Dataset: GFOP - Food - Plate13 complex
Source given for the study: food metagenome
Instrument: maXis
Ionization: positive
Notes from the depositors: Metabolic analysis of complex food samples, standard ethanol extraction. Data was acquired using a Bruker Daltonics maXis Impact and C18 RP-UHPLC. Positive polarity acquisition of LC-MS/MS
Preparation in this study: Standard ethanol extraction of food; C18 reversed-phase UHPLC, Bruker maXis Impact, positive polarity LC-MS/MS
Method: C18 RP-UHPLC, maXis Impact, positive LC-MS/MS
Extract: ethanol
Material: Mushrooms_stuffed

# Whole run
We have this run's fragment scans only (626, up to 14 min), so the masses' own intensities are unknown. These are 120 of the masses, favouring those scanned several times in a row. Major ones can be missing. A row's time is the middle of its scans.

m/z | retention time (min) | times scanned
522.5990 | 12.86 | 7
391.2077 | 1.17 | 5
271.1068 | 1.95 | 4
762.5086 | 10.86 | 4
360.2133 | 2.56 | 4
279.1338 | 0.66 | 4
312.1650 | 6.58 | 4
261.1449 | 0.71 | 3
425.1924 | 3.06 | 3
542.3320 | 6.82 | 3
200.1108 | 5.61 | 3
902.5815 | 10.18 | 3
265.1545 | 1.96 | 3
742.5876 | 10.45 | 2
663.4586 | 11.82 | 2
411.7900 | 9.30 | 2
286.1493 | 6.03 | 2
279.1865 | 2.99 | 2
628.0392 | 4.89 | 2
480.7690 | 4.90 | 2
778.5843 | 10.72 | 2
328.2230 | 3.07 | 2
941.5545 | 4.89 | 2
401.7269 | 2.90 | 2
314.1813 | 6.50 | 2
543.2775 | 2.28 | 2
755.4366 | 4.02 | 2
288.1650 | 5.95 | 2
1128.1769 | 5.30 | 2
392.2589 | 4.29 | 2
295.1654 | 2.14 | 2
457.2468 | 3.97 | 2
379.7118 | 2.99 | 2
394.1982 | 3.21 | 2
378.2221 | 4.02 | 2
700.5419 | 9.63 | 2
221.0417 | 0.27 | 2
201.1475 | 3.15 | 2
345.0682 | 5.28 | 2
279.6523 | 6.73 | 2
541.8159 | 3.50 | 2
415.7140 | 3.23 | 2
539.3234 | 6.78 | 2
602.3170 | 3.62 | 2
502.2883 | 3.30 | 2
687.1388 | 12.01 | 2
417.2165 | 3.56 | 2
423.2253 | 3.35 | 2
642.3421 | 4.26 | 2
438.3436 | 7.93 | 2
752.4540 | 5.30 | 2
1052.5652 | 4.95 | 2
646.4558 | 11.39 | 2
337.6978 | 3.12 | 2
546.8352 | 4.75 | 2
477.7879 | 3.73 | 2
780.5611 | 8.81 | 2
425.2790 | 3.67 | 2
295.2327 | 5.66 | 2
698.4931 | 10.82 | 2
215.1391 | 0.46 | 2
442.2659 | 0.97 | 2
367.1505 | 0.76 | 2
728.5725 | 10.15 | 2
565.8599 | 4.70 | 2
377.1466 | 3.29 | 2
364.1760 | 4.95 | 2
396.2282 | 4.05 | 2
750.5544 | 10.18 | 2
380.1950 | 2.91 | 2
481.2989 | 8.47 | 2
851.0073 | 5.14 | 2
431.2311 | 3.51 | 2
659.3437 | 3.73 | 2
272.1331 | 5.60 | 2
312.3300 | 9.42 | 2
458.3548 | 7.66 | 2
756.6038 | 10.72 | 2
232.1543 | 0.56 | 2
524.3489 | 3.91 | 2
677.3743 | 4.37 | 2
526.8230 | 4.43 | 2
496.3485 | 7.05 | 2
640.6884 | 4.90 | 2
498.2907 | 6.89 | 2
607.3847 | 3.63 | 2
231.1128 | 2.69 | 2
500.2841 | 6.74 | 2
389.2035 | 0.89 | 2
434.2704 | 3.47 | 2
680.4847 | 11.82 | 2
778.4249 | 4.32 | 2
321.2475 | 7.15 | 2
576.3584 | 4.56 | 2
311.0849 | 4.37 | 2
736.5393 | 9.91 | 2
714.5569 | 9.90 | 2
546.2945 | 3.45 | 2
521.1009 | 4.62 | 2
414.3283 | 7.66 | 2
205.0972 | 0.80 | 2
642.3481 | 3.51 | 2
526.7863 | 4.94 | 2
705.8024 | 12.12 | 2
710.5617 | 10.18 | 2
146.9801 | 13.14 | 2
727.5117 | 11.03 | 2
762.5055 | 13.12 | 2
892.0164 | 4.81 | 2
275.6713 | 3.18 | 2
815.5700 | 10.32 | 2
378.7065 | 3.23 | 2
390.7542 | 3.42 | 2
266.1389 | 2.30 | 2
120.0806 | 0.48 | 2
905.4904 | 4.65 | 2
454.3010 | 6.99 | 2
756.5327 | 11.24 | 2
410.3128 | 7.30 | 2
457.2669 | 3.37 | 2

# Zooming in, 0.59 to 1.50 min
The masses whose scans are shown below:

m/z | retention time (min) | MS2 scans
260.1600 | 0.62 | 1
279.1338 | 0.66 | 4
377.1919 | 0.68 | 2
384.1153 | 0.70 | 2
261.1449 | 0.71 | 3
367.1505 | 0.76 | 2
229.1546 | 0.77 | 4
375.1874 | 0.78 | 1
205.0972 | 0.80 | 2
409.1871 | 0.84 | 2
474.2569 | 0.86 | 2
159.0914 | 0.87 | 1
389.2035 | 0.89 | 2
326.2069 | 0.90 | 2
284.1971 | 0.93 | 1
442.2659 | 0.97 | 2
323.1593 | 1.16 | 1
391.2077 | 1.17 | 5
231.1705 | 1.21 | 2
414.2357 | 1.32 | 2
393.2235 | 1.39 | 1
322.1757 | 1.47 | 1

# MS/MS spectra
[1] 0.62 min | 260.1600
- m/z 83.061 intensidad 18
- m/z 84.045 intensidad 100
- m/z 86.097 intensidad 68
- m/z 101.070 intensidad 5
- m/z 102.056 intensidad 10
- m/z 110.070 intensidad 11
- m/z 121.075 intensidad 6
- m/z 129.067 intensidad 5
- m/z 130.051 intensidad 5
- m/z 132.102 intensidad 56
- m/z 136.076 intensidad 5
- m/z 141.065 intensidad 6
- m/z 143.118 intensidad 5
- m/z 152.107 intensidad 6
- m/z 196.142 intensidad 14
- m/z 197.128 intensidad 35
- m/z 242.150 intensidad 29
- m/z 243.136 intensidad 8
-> [M+H]+ of C11H21N3O4; a weak lead is Gln-Leu, CC(C)CC(NC(=O)C(N)CCC(N)=O)C(=O)O or something close to it. Likely class: Carboxylic acids and derivatives.
Peak assignments:
- 83.061: C4H7N2+ (loss of C7H15NO4)
- 84.045: C4H6NO+ (loss of C7H16N2O3)
- 86.097: C5H12N+ (loss of C6H10N2O4)
- 101.070: C4H9N2O+ (loss of C7H13NO3)
- 102.056: C4H8NO2+ (loss of C7H14N2O2)
- 110.070: C5H8N3+ (loss of C6H14O4)
- 121.075: C7H9N2+
- 132.102: C6H14NO2+ (loss of C5H8N2O2)
- 136.076: C8H10NO+
- 141.065: C6H9N2O2+ (loss of C5H13NO2)
- 143.118: C7H15N2O+ (loss of C4H7NO3)
- 152.107: C9H14NO+ (loss of C2H8N2O3)
- 197.128: C10H17N2O2+ (loss of CH5NO2)
- 242.150: C11H20N3O3+ (loss of H2O)

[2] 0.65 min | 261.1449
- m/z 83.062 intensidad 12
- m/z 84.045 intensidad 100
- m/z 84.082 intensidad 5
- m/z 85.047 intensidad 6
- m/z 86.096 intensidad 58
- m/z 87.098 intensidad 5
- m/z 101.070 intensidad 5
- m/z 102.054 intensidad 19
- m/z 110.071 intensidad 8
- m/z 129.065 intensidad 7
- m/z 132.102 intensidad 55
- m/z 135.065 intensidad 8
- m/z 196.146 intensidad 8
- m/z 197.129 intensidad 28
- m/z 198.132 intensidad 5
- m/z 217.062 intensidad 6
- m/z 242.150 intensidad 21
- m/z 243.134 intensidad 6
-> C11H21N2O5+; most likely C11H20N2O5 as [M+H]+. No structure assigned.
Possible structures for C11H20N2O5 [M+H]+ (probability):
- glutamylisoleucine, CCC(C)C(NC(=O)C(N)CCC(=O)O)C(=O)O: 0.43
- Glu-Leu, CC(C)CC(NC(=O)C(N)CCC(=O)O)C(=O)O: 0.03
- gamma-Glu-Ile, CCC(C)C(NC(=O)CCC(N)C(=O)O)C(=O)O: 0.03
- something else: 0.51
Peak assignments:
- 84.045: C4H6NO+ (loss of C7H15NO4)
- 84.082: C5H10N+ (loss of C6H11NO5)
- 86.096: C5H12N+ (loss of C6H9NO5)
- 101.070: C4H9N2O+ (loss of C7H12O4)
- 102.054: C4H8NO2+ (loss of C7H13NO3)
- 129.065: C5H9N2O2+ (loss of C6H12O3)
- 132.102: C6H14NO2+ (loss of C5H7NO3)
- 135.065: C5H11O4+ (loss of C6H10N2O)
- 197.129: C10H17N2O2+ (loss of CH2O2 + H2O)
- 243.134: C11H19N2O4+ (loss of H2O)

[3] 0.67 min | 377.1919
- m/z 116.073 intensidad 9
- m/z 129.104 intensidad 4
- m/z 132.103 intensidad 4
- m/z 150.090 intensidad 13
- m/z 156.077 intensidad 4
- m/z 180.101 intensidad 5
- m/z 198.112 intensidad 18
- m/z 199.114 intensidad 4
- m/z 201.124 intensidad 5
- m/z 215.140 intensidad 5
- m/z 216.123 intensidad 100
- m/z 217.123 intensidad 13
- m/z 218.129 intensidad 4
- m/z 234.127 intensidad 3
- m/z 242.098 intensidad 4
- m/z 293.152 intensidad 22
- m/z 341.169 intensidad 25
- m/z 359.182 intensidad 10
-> C16H29N2O8+; most likely C16H28N2O8 as [M+H]+. No structure assigned. Likely class: Carboxylic acids and derivatives.
Possible structures for C16H28N2O8 [M+H]+ (probability):
- CC(C)C(NCC(=O)C(O)C(O)C(O)CO)C(=O)N1CCCC1C(=O)O (in silico): 0.14
- something else: 0.86
Peak assignments:
- 132.103: C6H14NO2+
- 180.101: C10H14NO2+ (loss of C6H15NO6)
- 198.112: C10H16NO3+ (loss of C6H13NO5)
- 201.124: C9H17N2O3+ (loss of C7H12O5)
- 216.123: C10H18NO4+ (loss of C6H11NO4)
- 217.123: C14H17O2+
- 341.169: C16H25N2O6+ (loss of 2 H2O)
- 359.182: C16H27N2O7+ (loss of H2O)

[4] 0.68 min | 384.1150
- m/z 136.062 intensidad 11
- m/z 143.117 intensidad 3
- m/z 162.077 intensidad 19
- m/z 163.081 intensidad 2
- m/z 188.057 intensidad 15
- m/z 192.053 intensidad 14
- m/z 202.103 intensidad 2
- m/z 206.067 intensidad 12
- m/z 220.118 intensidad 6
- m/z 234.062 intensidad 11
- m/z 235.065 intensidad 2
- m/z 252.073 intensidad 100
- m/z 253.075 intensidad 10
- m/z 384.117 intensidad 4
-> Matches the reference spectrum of S-N6-succinyladenosine. Formula C14H17N5O8, ion [M+H]+, structure O=C(O)CC(Nc1ncnc2c1ncn2C1OC(CO)C(O)C1O)C(=O)O. Compound class: Nucleosides, nucleotides, and analogues / Purine nucleosides.
Peak assignments:
- 136.062: C5H6N5+ protonated adenine
- 162.077: C7H8N5+
- 188.057: C8H6N5O+ (loss of C6H12O7)
- 192.053: C9H8N2O3+•
- 206.067: C8H8N5O2+ (loss of C6H10O6)
- 252.073: C9H10N5O4+ (*n1cnc2c(NC(CC(=O)O)C(=O)O)ncnc21)
- 384.117: C14H18N5O8+ precursor

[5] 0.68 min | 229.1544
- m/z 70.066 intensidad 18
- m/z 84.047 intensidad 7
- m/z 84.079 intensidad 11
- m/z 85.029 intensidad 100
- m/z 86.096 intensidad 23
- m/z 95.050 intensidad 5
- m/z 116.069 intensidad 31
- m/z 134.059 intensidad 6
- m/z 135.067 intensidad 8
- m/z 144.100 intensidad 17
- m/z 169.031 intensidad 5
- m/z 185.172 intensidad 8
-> C11H21N2O3+; most likely C11H20N2O3 as [M+H]+. No structure assigned. Likely class: Carboxylic acids and derivatives. A better scan would help confirm this.
Peak assignments:
- 70.066: C4H8N+ (loss of C7H13NO3)
- 85.029: C4H5O2+ (loss of C7H16N2O)
- 86.096: C5H12N+ (loss of C6H9NO3)
- 95.050: C6H7O+ (loss of C5H14N2O2)
- 134.059: C8H8NO+

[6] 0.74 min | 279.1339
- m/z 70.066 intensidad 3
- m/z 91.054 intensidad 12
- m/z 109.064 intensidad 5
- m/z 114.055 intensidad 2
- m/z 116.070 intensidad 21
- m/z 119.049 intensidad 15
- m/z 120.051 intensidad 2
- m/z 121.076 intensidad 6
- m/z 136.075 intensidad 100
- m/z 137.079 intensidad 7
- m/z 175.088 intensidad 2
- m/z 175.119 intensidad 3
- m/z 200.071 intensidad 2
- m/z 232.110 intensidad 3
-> Level 3: C14H18N2O4 | [M+H]+ | tyrosyl-proline or isomer | NC(Cc1ccc(O)cc1)C(=O)N1CCCC1C(=O)O.
Peak assignments:
- 70.066: C4H8N+
- 91.054: C7H7+ (loss of C7H12N2O4)
- 114.055: C5H8NO2+ (loss of C9H11NO2)
- 116.070: C5H10NO2+ (loss of C9H9NO2)
- 119.049: C8H7O+ (loss of C6H12N2O3)
- 136.075: C8H10NO+ (loss of C6H9NO3)

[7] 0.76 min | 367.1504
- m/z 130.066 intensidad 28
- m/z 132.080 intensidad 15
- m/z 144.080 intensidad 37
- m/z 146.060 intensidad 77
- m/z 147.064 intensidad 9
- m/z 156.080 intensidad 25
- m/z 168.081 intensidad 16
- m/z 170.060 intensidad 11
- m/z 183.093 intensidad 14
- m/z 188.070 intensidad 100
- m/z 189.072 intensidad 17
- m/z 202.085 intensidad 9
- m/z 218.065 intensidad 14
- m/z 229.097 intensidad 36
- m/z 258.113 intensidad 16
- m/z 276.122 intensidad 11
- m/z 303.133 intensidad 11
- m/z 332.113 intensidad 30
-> Level 3: C17H22N2O7 | [M+H]+ | 1-beta-D-Glucopyranosyl-L-tryptophan or isomer | NC(Cc1cn(C2OC(CO)C(O)C(O)C2O)c2ccccc12)C(=O)O. (Nucleosides, nucleotides, and analogues > Nucleoside and nucleotide analogues).
Peak assignments:
- 130.066: C9H8N+
- 132.080: C9H10N+
- 144.080: C10H10N+
- 146.060: C9H8NO+
- 156.080: C11H10N+
- 168.081: C12H10N+ (loss of C5H13NO7)
- 170.060: C11H8NO+ (loss of C6H15NO6)
- 188.070: C11H10NO2+ (loss of C6H13NO5)
- 202.085: C12H12NO2+ (loss of C5H11NO5)
- 218.065: C8H12NO6+ (loss of C9H11NO)
- 229.097: C13H13N2O2+ (loss of C4H10O5)
- 258.113: C15H16NO3+ (loss of C2H7NO4)
- 276.122: C15H18NO4+ (loss of C2H5NO3)
- 303.133: C16H19N2O4+ (loss of CH2O2 + H2O)
- 332.113: C17H18NO6+ (loss of H2O + NH3)

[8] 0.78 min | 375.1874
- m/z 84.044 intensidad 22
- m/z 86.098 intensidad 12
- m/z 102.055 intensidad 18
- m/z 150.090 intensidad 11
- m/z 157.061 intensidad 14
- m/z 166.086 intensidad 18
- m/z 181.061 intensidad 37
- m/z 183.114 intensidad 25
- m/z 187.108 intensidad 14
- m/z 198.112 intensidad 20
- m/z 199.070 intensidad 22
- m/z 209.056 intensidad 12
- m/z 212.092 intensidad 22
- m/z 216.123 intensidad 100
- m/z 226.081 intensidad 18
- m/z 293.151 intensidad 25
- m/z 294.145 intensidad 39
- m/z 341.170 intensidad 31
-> C15H27N4O7+; most likely C15H26N4O7 as [M+H]+. No structure assigned.
Possible structures for C15H26N4O7 [M+H]+ (probability):
- Glu-Asn-Leu, CC(C)CC(NC(=O)C(CC(N)=O)NC(=O)C(N)CCC(=O)O)C(=O)O: 0.10
- Glu-Asn-Ile, CCC(C)C(NC(=O)C(CC(N)=O)NC(=O)C(N)CCC(=O)O)C(=O)O: 0.05
- something else: 0.85
Peak assignments:
- 84.044: C4H6NO+
- 102.055: C4H8NO2+
- 150.090: C7H10N4+•
- 157.061: C6H9N2O3+
- 166.086: C9H12NO2+
- 181.061: C8H9N2O3+ (loss of C7H18N2O4)
- 183.114: C9H15N2O2+ (loss of C6H12N2O5)
- 187.108: C8H15N2O3+ (loss of C7H12N2O4)
- 198.112: C10H16NO3+ (loss of C5H11N3O4)
- 199.070: C8H11N2O4+ (loss of C7H16N2O3)
- 212.092: C10H14NO4+ (loss of C5H13N3O3)
- 216.123: C10H18NO4+ (loss of C5H9N3O3)
- 226.081: C9H12N3O4+ (loss of C6H15NO3)
- 294.145: C14H20N3O4+

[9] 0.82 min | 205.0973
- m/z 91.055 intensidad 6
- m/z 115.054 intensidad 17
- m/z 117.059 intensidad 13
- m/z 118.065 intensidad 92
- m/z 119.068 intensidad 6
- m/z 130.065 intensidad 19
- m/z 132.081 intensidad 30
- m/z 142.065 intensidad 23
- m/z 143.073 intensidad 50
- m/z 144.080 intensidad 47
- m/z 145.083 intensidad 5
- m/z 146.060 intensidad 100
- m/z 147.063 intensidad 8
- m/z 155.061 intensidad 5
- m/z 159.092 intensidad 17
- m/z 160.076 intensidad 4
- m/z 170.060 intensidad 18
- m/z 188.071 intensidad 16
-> [M+H]+ of Tryptophan (C11H12N2O2); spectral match. NC(Cc1c[nH]c2ccccc12)C(=O)O.
Peak assignments:
- 91.055: C7H7+ (loss of C4H6N2O2)
- 115.054: C9H7+ (loss of C2H6N2O2)
- 118.065: C8H8N+ (*c1c[nH]c2ccccc12)
- 130.065: C9H8N+ indolylmethyl (quinolinium)
- 132.081: C9H10N+ (*Cc1c[nH]c2ccccc12)
- 142.065: C10H8N+ (loss of CH5NO2)
- 143.073: C10H9N+•
- 144.080: C10H10N+ (loss of CH3NO2)
- 146.060: C9H8NO+ (loss of C2H5NO)
- 159.092: C10H11N2+ tryptophan immonium
- 170.060: C11H8NO+ (loss of H2O + NH3)
- 188.071: C11H10NO2+ (loss of NH3)

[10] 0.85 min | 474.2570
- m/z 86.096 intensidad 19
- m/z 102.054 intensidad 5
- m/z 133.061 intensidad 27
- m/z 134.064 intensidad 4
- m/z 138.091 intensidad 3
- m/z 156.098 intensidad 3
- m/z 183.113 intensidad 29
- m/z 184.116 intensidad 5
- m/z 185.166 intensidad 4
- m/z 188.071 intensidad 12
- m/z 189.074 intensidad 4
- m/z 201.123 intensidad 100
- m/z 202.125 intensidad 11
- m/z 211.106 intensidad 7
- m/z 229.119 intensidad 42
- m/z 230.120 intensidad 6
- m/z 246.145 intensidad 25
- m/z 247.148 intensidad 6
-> The ion is C20H36N5O8+.
Peak assignments:
- 86.096: C5H12N+
- 133.061: C4H9N2O3+
- 183.113: C9H15N2O2+
- 185.166: C10H21N2O+
- 188.071: C11H10NO2+
- 201.123: C9H17N2O3+
- 229.119: C10H17N2O4+
- 246.145: C10H20N3O4+

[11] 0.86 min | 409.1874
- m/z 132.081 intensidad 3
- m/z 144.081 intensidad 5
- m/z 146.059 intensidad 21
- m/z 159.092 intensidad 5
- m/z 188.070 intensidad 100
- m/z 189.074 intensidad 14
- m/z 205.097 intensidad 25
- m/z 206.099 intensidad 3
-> Appears at about the same time as scan 9, and the two masses fit one molecule, C11H12N2O2, as [M+H]+ there and [2M+H]+ here. That would make the ion C22H25N4O4+.
Peak assignments:
- 144.081: C10H10N+
- 146.059: C9H8NO+
- 159.092: C10H11N2+
- 188.070: C11H10NO2+
- 205.097: C11H13N2O2+

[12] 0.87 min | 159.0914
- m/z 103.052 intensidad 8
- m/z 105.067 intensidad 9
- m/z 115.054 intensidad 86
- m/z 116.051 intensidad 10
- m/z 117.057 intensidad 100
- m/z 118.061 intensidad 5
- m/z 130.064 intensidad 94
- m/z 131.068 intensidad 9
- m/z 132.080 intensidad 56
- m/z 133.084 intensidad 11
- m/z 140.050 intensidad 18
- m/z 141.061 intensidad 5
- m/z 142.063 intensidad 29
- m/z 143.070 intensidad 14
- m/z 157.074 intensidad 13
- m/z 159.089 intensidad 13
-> C10H11N2+; most likely C10H10N2 as [M+H]+. No structure assigned.
Possible structures for C10H10N2 [M+H]+ (probability):
- 1,2,3,4-tetrahydropyrrolo[2,3-b]indole, c1ccc2c3c([nH]c2c1)NCC3: 0.39
- 3-(aziridin-2-yl)-1H-indole, c1ccc2c(C3CN3)c[nH]c2c1: 0.10
- 2-(1H-indol-3-yl)ethanimine, N=CCc1c[nH]c2ccccc12: 0.06
- something else: 0.45
Peak assignments:
- 115.054: C9H7+ (loss of CH4N2)
- 117.057: C8H7N+•
- 130.064: C9H8N+ (loss of CH3N)
- 132.080: C9H10N+ (loss of HCN)

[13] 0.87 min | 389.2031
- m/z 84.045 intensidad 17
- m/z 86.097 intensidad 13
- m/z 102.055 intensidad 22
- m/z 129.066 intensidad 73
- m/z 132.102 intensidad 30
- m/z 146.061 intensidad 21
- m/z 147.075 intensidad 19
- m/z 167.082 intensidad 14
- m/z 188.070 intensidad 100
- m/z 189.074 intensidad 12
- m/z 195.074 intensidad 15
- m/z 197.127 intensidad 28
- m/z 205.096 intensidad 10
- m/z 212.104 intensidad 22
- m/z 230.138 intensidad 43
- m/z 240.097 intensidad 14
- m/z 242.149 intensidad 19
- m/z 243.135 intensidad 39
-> Best ion formula, uncertain: C16H29N4O7+. The call may need more than this one scan.
Peak assignments:
- 84.045: C4H6NO+
- 86.097: C5H12N+
- 102.055: C4H8NO2+
- 129.066: C5H9N2O2+
- 132.102: C6H14NO2+
- 146.061: C9H8NO+
- 167.082: C8H11N2O2+
- 188.070: C11H10NO2+
- 197.127: C10H17N2O2+ (loss of C6H12N2O5)
- 205.096: C11H13N2O2+
- 230.138: C11H20NO4+ (loss of C5H9N3O3)
- 240.097: C10H14N3O4+ (loss of C6H15NO3)
- 242.149: C11H20N3O3+ (loss of C5H9NO4)
- 243.135: C14H17N3O+•

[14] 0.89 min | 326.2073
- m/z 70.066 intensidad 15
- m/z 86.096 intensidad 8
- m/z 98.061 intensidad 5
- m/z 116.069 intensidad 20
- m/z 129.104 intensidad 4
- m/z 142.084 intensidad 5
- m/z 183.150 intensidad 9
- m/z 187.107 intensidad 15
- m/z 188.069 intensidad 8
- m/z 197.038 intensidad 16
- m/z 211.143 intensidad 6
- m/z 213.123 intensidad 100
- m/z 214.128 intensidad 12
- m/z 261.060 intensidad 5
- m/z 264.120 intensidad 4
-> Best ion formula, uncertain: C16H28N3O4+. The call may need more than this one scan.
Possible structures for C16H27N3O4 [M+H]+ (probability):
- Ile-Pro-Pro, CCC(C)C(N)C(=O)N1CCCC1C(=O)N1CCCC1C(=O)O: 0.18
- Leu-Pro-Pro, CC(C)CC(N)C(=O)N1CCCC1C(=O)N1CCCC1C(=O)O: 0.16
- something else: 0.66
Peak assignments:
- 70.066: C4H8N+
- 86.096: C5H12N+
- 98.061: C5H8NO+
- 187.107: C8H15N2O3+ (loss of C8H13NO)
- 211.143: C11H19N2O2+ (loss of C5H9NO2)
- 213.123: C10H17N2O3+ (loss of C6H11NO)

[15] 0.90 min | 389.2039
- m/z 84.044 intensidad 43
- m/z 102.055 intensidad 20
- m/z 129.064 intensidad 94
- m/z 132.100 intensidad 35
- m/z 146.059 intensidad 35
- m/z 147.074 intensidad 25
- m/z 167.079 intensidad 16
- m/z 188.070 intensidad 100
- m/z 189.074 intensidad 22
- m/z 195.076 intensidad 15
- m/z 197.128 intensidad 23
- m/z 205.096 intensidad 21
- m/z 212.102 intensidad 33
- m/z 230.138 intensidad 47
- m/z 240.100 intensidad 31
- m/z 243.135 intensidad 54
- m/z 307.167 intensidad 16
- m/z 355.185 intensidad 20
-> By mass alone: 102.055 C4H8NO2+, 84.044 C4H6NO+. Often a marker: 84.044 (glutamate or glutamine fragment); isomers are possible.

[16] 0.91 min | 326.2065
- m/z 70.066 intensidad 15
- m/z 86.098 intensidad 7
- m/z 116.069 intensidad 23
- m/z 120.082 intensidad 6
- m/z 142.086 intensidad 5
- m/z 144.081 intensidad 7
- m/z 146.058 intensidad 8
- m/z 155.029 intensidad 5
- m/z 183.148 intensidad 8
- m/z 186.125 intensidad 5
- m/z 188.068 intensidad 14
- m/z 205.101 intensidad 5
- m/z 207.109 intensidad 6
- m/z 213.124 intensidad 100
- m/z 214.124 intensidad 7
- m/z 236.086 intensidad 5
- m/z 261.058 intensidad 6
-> [M+H]+ of C16H27N3O4; a weak lead is Ile-Pro-Pro, CCC(C)C(N)C(=O)N1CCCC1C(=O)N1CCCC1C(=O)O or something close to it. Likely class: Polypeptides.
Possible structures for C16H27N3O4 [M+H]+ (probability):
- Ile-Pro-Pro, CCC(C)C(N)C(=O)N1CCCC1C(=O)N1CCCC1C(=O)O: 0.34
- Leu-Pro-Pro, CC(C)CC(N)C(=O)N1CCCC1C(=O)N1CCCC1C(=O)O: 0.30
- something else: 0.36
Peak assignments:
- 116.069: C5H10NO2+
- 142.086: C7H12NO2+ (loss of C9H16N2O2)
- 144.081: C10H10N+
- 183.148: C10H19N2O+ (loss of C6H9NO3)
- 213.124: C10H17N2O3+ (loss of C6H11NO)
- 214.124: C14H16NO+

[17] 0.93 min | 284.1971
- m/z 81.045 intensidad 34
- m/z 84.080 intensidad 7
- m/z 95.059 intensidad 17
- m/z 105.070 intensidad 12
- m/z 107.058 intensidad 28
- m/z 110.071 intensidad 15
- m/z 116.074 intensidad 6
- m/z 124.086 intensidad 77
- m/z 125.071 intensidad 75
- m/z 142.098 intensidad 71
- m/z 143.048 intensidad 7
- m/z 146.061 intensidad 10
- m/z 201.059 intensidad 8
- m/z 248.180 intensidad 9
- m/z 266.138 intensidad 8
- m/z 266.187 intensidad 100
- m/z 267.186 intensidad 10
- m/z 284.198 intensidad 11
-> C14H26N3O3+; most likely C14H25N3O3 as [M+H]+. No structure assigned.
Possible structures for C14H25N3O3 [M+H]+ (probability):
- CCCCCC(O)CC(=O)NC(CO)Cc1cnc[nH]1 (in silico): 0.07
- CCC(O)CCCCC(=O)NC(CO)Cc1cnc[nH]1 (in silico): 0.03
- O=C(CCCCCCCO)NC(CO)Cc1cnc[nH]1 (in silico): 0.03
- something else: 0.87
Peak assignments:
- 81.045: C4H5N2+
- 84.080: C5H10N+
- 95.059: C5H7N2+ (loss of C9H19NO3)
- 105.070: C8H9+ (loss of C6H17N3O3)
- 110.071: C5H8N3+ (loss of C9H18O3)
- 124.086: C6H10N3+ (loss of C8H16O3)
- 125.071: C6H9N2O+ (loss of C8H17NO2)
- 142.098: C6H12N3O+ (loss of C8H14O2)
- 143.048: C10H7O+
- 146.061: C9H8NO+
- 266.187: C14H24N3O2+ (loss of H2O)
- 284.198: C14H26N3O3+ precursor

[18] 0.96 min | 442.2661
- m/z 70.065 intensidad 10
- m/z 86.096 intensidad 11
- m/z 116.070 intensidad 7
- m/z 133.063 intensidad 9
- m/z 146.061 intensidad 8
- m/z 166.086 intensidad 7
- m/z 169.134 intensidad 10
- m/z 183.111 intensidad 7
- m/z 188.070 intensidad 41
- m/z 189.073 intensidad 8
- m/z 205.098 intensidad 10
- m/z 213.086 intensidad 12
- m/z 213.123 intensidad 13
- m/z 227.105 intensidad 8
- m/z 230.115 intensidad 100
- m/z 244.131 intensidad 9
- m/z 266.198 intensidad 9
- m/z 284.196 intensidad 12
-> C20H36N5O6+; most likely C20H35N5O6 as [M+H]+. No structure assigned.
Peak assignments:
- 70.065: C4H8N+
- 86.096: C5H12N+
- 116.070: C5H10NO2+
- 146.061: C9H8NO+
- 166.086: C9H12NO2+
- 169.134: C9H17N2O+
- 188.070: C11H10NO2+
- 205.098: C11H13N2O2+
- 213.086: C9H13N2O4+
- 213.123: C10H17N2O3+
- 266.198: C13H24N5O+ (loss of C7H12O5)
- 284.196: C14H26N3O3+ (loss of C6H10N2O3)

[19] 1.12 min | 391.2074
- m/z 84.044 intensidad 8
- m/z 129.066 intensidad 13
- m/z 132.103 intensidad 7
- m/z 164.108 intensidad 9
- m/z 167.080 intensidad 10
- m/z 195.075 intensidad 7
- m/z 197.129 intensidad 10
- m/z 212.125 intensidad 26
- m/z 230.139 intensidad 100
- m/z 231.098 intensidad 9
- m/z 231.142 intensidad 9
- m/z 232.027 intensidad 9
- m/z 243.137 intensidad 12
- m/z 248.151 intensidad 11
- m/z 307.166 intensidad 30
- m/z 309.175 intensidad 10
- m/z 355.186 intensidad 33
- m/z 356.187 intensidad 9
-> C17H31N2O8+; most likely C17H30N2O8 as [M+H]+. No structure assigned. Likely class: Carboxylic acids and derivatives.
Possible structures for C17H30N2O8 [M+H]+ (probability):
- CC(C)CC(NCC(=O)C(O)C(O)C(O)CO)C(=O)N1CCCC1C(=O)O (in silico): 0.15
- something else: 0.85
Peak assignments:
- 84.044: C4H6NO+
- 129.066: C5H9N2O2+
- 132.103: C6H14NO2+
- 195.075: C9H11N2O3+
- 197.129: C10H17N2O2+ (loss of C7H14O6)
- 230.139: C11H20NO4+ (loss of C6H11NO4)
- 231.098: C9H15N2O5+ (loss of C8H16O3)
- 243.137: C16H19O2+
- 248.151: C14H20N2O2+•
- 307.166: C16H23N2O4+
- 355.186: C17H27N2O6+ (loss of 2 H2O)

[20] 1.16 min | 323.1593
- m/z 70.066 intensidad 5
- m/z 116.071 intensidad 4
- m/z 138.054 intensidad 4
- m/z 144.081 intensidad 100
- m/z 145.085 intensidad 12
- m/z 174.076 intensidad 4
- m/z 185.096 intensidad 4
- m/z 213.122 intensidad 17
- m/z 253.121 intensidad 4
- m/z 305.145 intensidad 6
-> Best ion formula, uncertain: C16H23N2O5+.
Peak assignments:
- 70.066: C4H8N+
- 116.071: C5H10NO2+
- 144.081: C10H10N+ (loss of C6H13NO5)

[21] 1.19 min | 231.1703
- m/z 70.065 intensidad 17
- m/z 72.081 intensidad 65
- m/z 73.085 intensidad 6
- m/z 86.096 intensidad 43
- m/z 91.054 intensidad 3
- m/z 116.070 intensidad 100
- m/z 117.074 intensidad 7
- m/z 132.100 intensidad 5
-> C11H23N2O3+; most likely C11H22N2O3 as [M+H]+. No structure assigned. Likely class: Carboxylic acids and derivatives.
Peak assignments:
- 70.065: C4H8N+ (loss of C7H15NO3)
- 72.081: C4H10N+ (loss of C7H13NO3)
- 86.096: C5H12N+ (loss of C6H11NO3)
- 116.070: C5H10NO2+ (loss of C6H13NO)

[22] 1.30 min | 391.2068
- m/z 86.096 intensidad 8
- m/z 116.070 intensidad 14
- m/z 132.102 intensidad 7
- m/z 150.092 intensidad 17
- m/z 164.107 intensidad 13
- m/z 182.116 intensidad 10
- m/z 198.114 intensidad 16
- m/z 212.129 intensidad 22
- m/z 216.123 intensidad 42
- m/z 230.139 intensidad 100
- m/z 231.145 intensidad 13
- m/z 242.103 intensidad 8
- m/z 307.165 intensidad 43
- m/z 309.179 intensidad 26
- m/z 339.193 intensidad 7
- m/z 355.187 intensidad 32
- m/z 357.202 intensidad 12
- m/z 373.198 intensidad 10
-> C17H31N2O8+; most likely C17H30N2O8 as [M+H]+. No structure assigned. Likely class: Carboxylic acids and derivatives.
Possible structures for C17H30N2O8 [M+H]+ (probability):
- CC(C)CC(NCC(=O)C(O)C(O)C(O)CO)C(=O)N1CCCC1C(=O)O (in silico): 0.12
- CCC(C)C(NCC(=O)C(O)C(O)C(O)CO)C(=O)N1CCCC1C(=O)O (in silico): 0.04
- something else: 0.84
Peak assignments:
- 86.096: C5H12N+
- 116.070: C5H10NO2+
- 132.102: C6H14NO2+
- 150.092: C9H12NO+
- 164.107: C10H14NO+
- 182.116: C10H16NO2+
- 198.114: C10H16NO3+ (loss of C7H15NO5)
- 212.129: C11H18NO3+ (loss of C6H13NO5)
- 216.123: C10H18NO4+ (loss of C7H13NO4)
- 230.139: C11H20NO4+ (loss of C6H11NO4)
- 242.103: C11H16NO5+ (loss of C6H15NO3)
- 307.165: C16H23N2O4+
- 309.179: C16H25N2O4+
- 355.187: C17H27N2O6+ (loss of 2 H2O)
- 373.198: C17H29N2O7+ (loss of H2O)

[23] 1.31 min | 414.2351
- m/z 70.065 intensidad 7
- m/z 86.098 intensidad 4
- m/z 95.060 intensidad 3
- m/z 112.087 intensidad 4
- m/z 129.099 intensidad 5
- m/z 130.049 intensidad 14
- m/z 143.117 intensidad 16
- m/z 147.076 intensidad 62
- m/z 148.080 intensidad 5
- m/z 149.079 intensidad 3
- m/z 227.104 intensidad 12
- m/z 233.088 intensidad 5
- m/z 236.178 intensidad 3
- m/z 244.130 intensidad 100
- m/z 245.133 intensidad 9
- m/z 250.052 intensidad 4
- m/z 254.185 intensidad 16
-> C18H32N5O6+; most likely C18H31N5O6 as [M+H]+. No structure assigned. Likely class: Polypeptides.
Possible structures for C18H31N5O6 [M+H]+ (probability):
- CC(C)CC(NC(=O)CN)C(=O)N1CCCC1C(=O)NC(CCC(N)=O)C(=O)O (in silico): 0.06
- CCC(C)C(NC(=O)CN)C(=O)N1CCCC1C(=O)NC(CCC(N)=O)C(=O)O (in silico): 0.05
- something else: 0.89
Peak assignments:
- 70.065: C4H8N+
- 130.049: C5H8NO3+
- 143.117: C7H15N2O+
- 147.076: C5H11N2O3+
- 227.104: C13H13N3O+•
- 233.088: C7H13N4O5+ (loss of C11H19NO)
- 254.185: C13H24N3O2+ (loss of C5H8N2O4)

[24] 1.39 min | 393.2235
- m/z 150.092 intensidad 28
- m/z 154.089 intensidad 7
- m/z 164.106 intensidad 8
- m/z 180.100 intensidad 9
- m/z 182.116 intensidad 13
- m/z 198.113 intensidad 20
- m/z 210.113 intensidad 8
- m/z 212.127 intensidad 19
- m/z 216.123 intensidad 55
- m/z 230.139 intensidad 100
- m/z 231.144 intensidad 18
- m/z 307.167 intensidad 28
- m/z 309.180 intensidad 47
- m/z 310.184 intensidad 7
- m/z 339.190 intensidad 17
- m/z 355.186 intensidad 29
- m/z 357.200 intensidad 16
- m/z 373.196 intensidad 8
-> C17H33N2O8+; most likely C17H32N2O8 as [M+H]+. No structure assigned. Likely class: Carboxylic acids and derivatives.
Peak assignments:
- 150.092: C9H12NO+
- 164.106: C10H14NO+
- 182.116: C10H16NO2+
- 198.113: C10H16NO3+ (loss of C7H17NO5)
- 210.113: C11H16NO3+
- 212.127: C11H18NO3+ (loss of C6H15NO5)
- 216.123: C10H18NO4+ (loss of C7H15NO4)
- 230.139: C11H20NO4+ (loss of C6H13NO4)
- 307.167: C16H23N2O4+
- 309.180: C16H25N2O4+
- 339.190: C17H27N2O5+ (loss of 3 H2O)
- 357.200: C17H29N2O6+ (loss of 2 H2O)

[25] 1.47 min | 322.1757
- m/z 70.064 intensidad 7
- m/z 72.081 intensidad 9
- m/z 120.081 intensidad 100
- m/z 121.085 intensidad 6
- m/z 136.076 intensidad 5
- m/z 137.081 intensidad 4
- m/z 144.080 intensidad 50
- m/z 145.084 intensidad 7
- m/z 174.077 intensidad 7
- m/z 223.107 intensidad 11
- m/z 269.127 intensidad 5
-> Best ion formula, uncertain: C16H24N3O4+.
Possible structures for C16H23N3O4 [M+H]+ (probability):
- Val-Phe-Gly, CC(C)C(N)C(=O)NC(Cc1ccccc1)C(=O)NCC(=O)O: 0.29
- something else: 0.71
Peak assignments:
- 72.081: C4H10N+
- 120.081: C8H10N+
- 136.076: C8H10NO+ (loss of C8H14N2O3)
- 137.081: C5H13O4+ (loss of C11H11N3)
- 144.080: C10H10N+ (loss of C6H14N2O4)
- 174.077: C7H12NO4+ (loss of C9H12N2)
- 223.107: C11H15N2O3+ (loss of C5H9NO)
- 269.127: C16H17N2O2+ (loss of 2 H2O + NH3)

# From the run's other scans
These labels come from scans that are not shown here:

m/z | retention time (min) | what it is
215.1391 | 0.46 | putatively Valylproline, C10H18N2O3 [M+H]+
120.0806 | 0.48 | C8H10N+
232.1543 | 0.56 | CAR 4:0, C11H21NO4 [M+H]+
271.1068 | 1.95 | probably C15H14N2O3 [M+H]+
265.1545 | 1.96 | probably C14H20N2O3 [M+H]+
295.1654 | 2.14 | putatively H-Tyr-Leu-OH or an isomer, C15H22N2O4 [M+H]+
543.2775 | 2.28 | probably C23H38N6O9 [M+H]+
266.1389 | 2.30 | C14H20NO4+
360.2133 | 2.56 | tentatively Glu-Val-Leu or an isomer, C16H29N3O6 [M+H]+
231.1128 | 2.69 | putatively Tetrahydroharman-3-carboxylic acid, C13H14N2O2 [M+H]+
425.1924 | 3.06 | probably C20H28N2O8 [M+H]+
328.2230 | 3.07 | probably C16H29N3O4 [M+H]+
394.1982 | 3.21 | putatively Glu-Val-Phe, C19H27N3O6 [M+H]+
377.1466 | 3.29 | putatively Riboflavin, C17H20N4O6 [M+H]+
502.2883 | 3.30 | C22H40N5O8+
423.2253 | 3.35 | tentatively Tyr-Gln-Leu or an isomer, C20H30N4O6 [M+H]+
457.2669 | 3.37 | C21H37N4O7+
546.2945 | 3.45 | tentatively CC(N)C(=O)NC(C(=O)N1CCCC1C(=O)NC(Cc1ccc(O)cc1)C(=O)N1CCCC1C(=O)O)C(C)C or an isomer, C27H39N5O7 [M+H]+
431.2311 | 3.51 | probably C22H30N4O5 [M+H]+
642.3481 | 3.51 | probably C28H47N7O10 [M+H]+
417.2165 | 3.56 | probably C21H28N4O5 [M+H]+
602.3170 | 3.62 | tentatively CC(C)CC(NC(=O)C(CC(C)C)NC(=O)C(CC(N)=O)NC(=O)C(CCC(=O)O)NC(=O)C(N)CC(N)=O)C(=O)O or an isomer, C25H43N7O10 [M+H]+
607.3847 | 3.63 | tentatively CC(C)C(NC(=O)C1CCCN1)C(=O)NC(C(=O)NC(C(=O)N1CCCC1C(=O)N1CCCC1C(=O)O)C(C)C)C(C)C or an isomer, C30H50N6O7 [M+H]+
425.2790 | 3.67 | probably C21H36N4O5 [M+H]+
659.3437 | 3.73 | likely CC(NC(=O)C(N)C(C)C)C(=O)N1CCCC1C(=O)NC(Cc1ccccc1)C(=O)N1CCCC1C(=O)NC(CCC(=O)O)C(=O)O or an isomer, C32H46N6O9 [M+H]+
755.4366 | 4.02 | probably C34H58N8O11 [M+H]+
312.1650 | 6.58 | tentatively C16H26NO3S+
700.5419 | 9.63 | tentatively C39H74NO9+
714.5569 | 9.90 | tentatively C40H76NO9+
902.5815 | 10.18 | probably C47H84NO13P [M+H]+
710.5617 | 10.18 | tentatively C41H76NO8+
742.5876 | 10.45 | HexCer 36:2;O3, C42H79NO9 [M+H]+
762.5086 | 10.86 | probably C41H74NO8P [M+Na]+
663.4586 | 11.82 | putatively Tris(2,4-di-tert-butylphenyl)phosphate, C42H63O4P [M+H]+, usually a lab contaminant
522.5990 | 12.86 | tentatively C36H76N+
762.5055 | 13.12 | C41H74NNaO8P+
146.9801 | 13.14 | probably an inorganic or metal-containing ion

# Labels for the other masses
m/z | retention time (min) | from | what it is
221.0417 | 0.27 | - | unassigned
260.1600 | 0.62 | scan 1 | tentatively Gln-Leu or an isomer, C11H21N3O4 [M+H]+
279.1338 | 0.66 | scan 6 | tentatively tyrosyl-proline or an isomer, C14H18N2O4 [M+H]+
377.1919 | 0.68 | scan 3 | probably C16H28N2O8 [M+H]+
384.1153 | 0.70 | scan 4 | putatively S-N6-succinyladenosine, C14H17N5O8 [M+H]+
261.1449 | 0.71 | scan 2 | probably C11H20N2O5 [M+H]+
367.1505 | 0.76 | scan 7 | tentatively 1-beta-D-Glucopyranosyl-L-tryptophan or an isomer, C17H22N2O7 [M+H]+
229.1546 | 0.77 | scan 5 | probably C11H20N2O3 [M+H]+
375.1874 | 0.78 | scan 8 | probably C15H26N4O7 [M+H]+
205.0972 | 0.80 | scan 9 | putatively Tryptophan, C11H12N2O2 [M+H]+
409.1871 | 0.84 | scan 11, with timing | probably [2M+H]+ of the molecule that gives 205.0972 (putatively Tryptophan)
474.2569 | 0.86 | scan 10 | C20H36N5O8+
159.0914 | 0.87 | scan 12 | probably C10H10N2 [M+H]+
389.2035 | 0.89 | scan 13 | tentatively C16H29N4O7+
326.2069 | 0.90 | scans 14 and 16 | tentatively Ile-Pro-Pro or an isomer, C16H27N3O4 [M+H]+
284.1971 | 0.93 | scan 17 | probably C14H25N3O3 [M+H]+
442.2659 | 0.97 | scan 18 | probably C20H35N5O6 [M+H]+
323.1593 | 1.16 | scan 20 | tentatively C16H23N2O5+
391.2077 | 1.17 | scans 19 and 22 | probably C17H30N2O8 [M+H]+
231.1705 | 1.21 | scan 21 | probably C11H22N2O3 [M+H]+
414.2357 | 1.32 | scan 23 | probably C18H31N5O6 [M+H]+
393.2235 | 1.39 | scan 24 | probably C17H32N2O8 [M+H]+
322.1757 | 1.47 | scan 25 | tentatively C16H24N3O4+
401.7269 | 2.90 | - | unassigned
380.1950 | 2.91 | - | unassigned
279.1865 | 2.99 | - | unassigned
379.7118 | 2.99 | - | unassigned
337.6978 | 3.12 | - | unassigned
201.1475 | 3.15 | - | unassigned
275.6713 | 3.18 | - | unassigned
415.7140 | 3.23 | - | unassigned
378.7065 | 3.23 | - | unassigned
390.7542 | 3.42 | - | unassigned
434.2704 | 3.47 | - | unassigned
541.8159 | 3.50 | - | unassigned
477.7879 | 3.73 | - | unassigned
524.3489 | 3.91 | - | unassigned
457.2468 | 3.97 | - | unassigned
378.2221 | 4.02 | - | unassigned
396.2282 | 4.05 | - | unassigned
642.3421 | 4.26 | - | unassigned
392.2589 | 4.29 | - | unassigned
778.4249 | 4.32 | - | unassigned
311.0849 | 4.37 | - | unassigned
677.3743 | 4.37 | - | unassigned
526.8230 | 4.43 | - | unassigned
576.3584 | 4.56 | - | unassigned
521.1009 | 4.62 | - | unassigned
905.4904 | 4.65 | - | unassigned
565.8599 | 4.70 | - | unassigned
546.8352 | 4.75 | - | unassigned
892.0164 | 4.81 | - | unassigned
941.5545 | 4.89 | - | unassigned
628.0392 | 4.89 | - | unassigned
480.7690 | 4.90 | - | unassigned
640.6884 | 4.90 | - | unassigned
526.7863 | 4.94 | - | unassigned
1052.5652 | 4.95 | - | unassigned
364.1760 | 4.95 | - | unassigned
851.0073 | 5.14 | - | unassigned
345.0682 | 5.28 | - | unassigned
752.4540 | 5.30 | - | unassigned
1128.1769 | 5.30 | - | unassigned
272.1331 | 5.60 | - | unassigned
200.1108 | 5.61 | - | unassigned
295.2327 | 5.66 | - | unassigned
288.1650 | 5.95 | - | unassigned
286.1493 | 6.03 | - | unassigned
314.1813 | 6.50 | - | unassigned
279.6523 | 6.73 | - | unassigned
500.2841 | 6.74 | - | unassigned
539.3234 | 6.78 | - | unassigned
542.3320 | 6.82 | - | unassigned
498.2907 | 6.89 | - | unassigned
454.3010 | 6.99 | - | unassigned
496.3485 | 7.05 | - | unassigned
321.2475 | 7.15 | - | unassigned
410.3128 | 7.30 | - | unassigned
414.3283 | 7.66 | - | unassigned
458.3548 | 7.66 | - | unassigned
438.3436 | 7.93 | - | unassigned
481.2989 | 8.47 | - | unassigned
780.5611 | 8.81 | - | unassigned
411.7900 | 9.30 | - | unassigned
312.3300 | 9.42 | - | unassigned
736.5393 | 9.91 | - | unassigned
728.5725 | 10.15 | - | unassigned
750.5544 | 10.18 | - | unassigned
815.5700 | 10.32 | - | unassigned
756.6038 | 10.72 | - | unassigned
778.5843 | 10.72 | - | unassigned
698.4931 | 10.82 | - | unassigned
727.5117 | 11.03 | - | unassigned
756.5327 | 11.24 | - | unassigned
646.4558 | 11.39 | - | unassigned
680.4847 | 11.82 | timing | probably [M+NH4]+ of the molecule that gives 663.4586 (putatively Tris(2,4-di-tert-butylphenyl)phosphate), usually a lab contaminant
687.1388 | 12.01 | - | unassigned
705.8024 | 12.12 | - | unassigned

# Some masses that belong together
- At 0.80 min, 2 masses probably come from one molecule, putatively Tryptophan (C11H12N2O2): 205.0972 [M+H]+ and 409.1871 [2M+H]+.
- At 11.82 min, 2 masses probably come from one molecule, putatively Tris(2,4-di-tert-butylphenyl)phosphate (C42H63O4P), usually a lab contaminant: 663.4586 [M+H]+ and 680.4847 [M+NH4]+.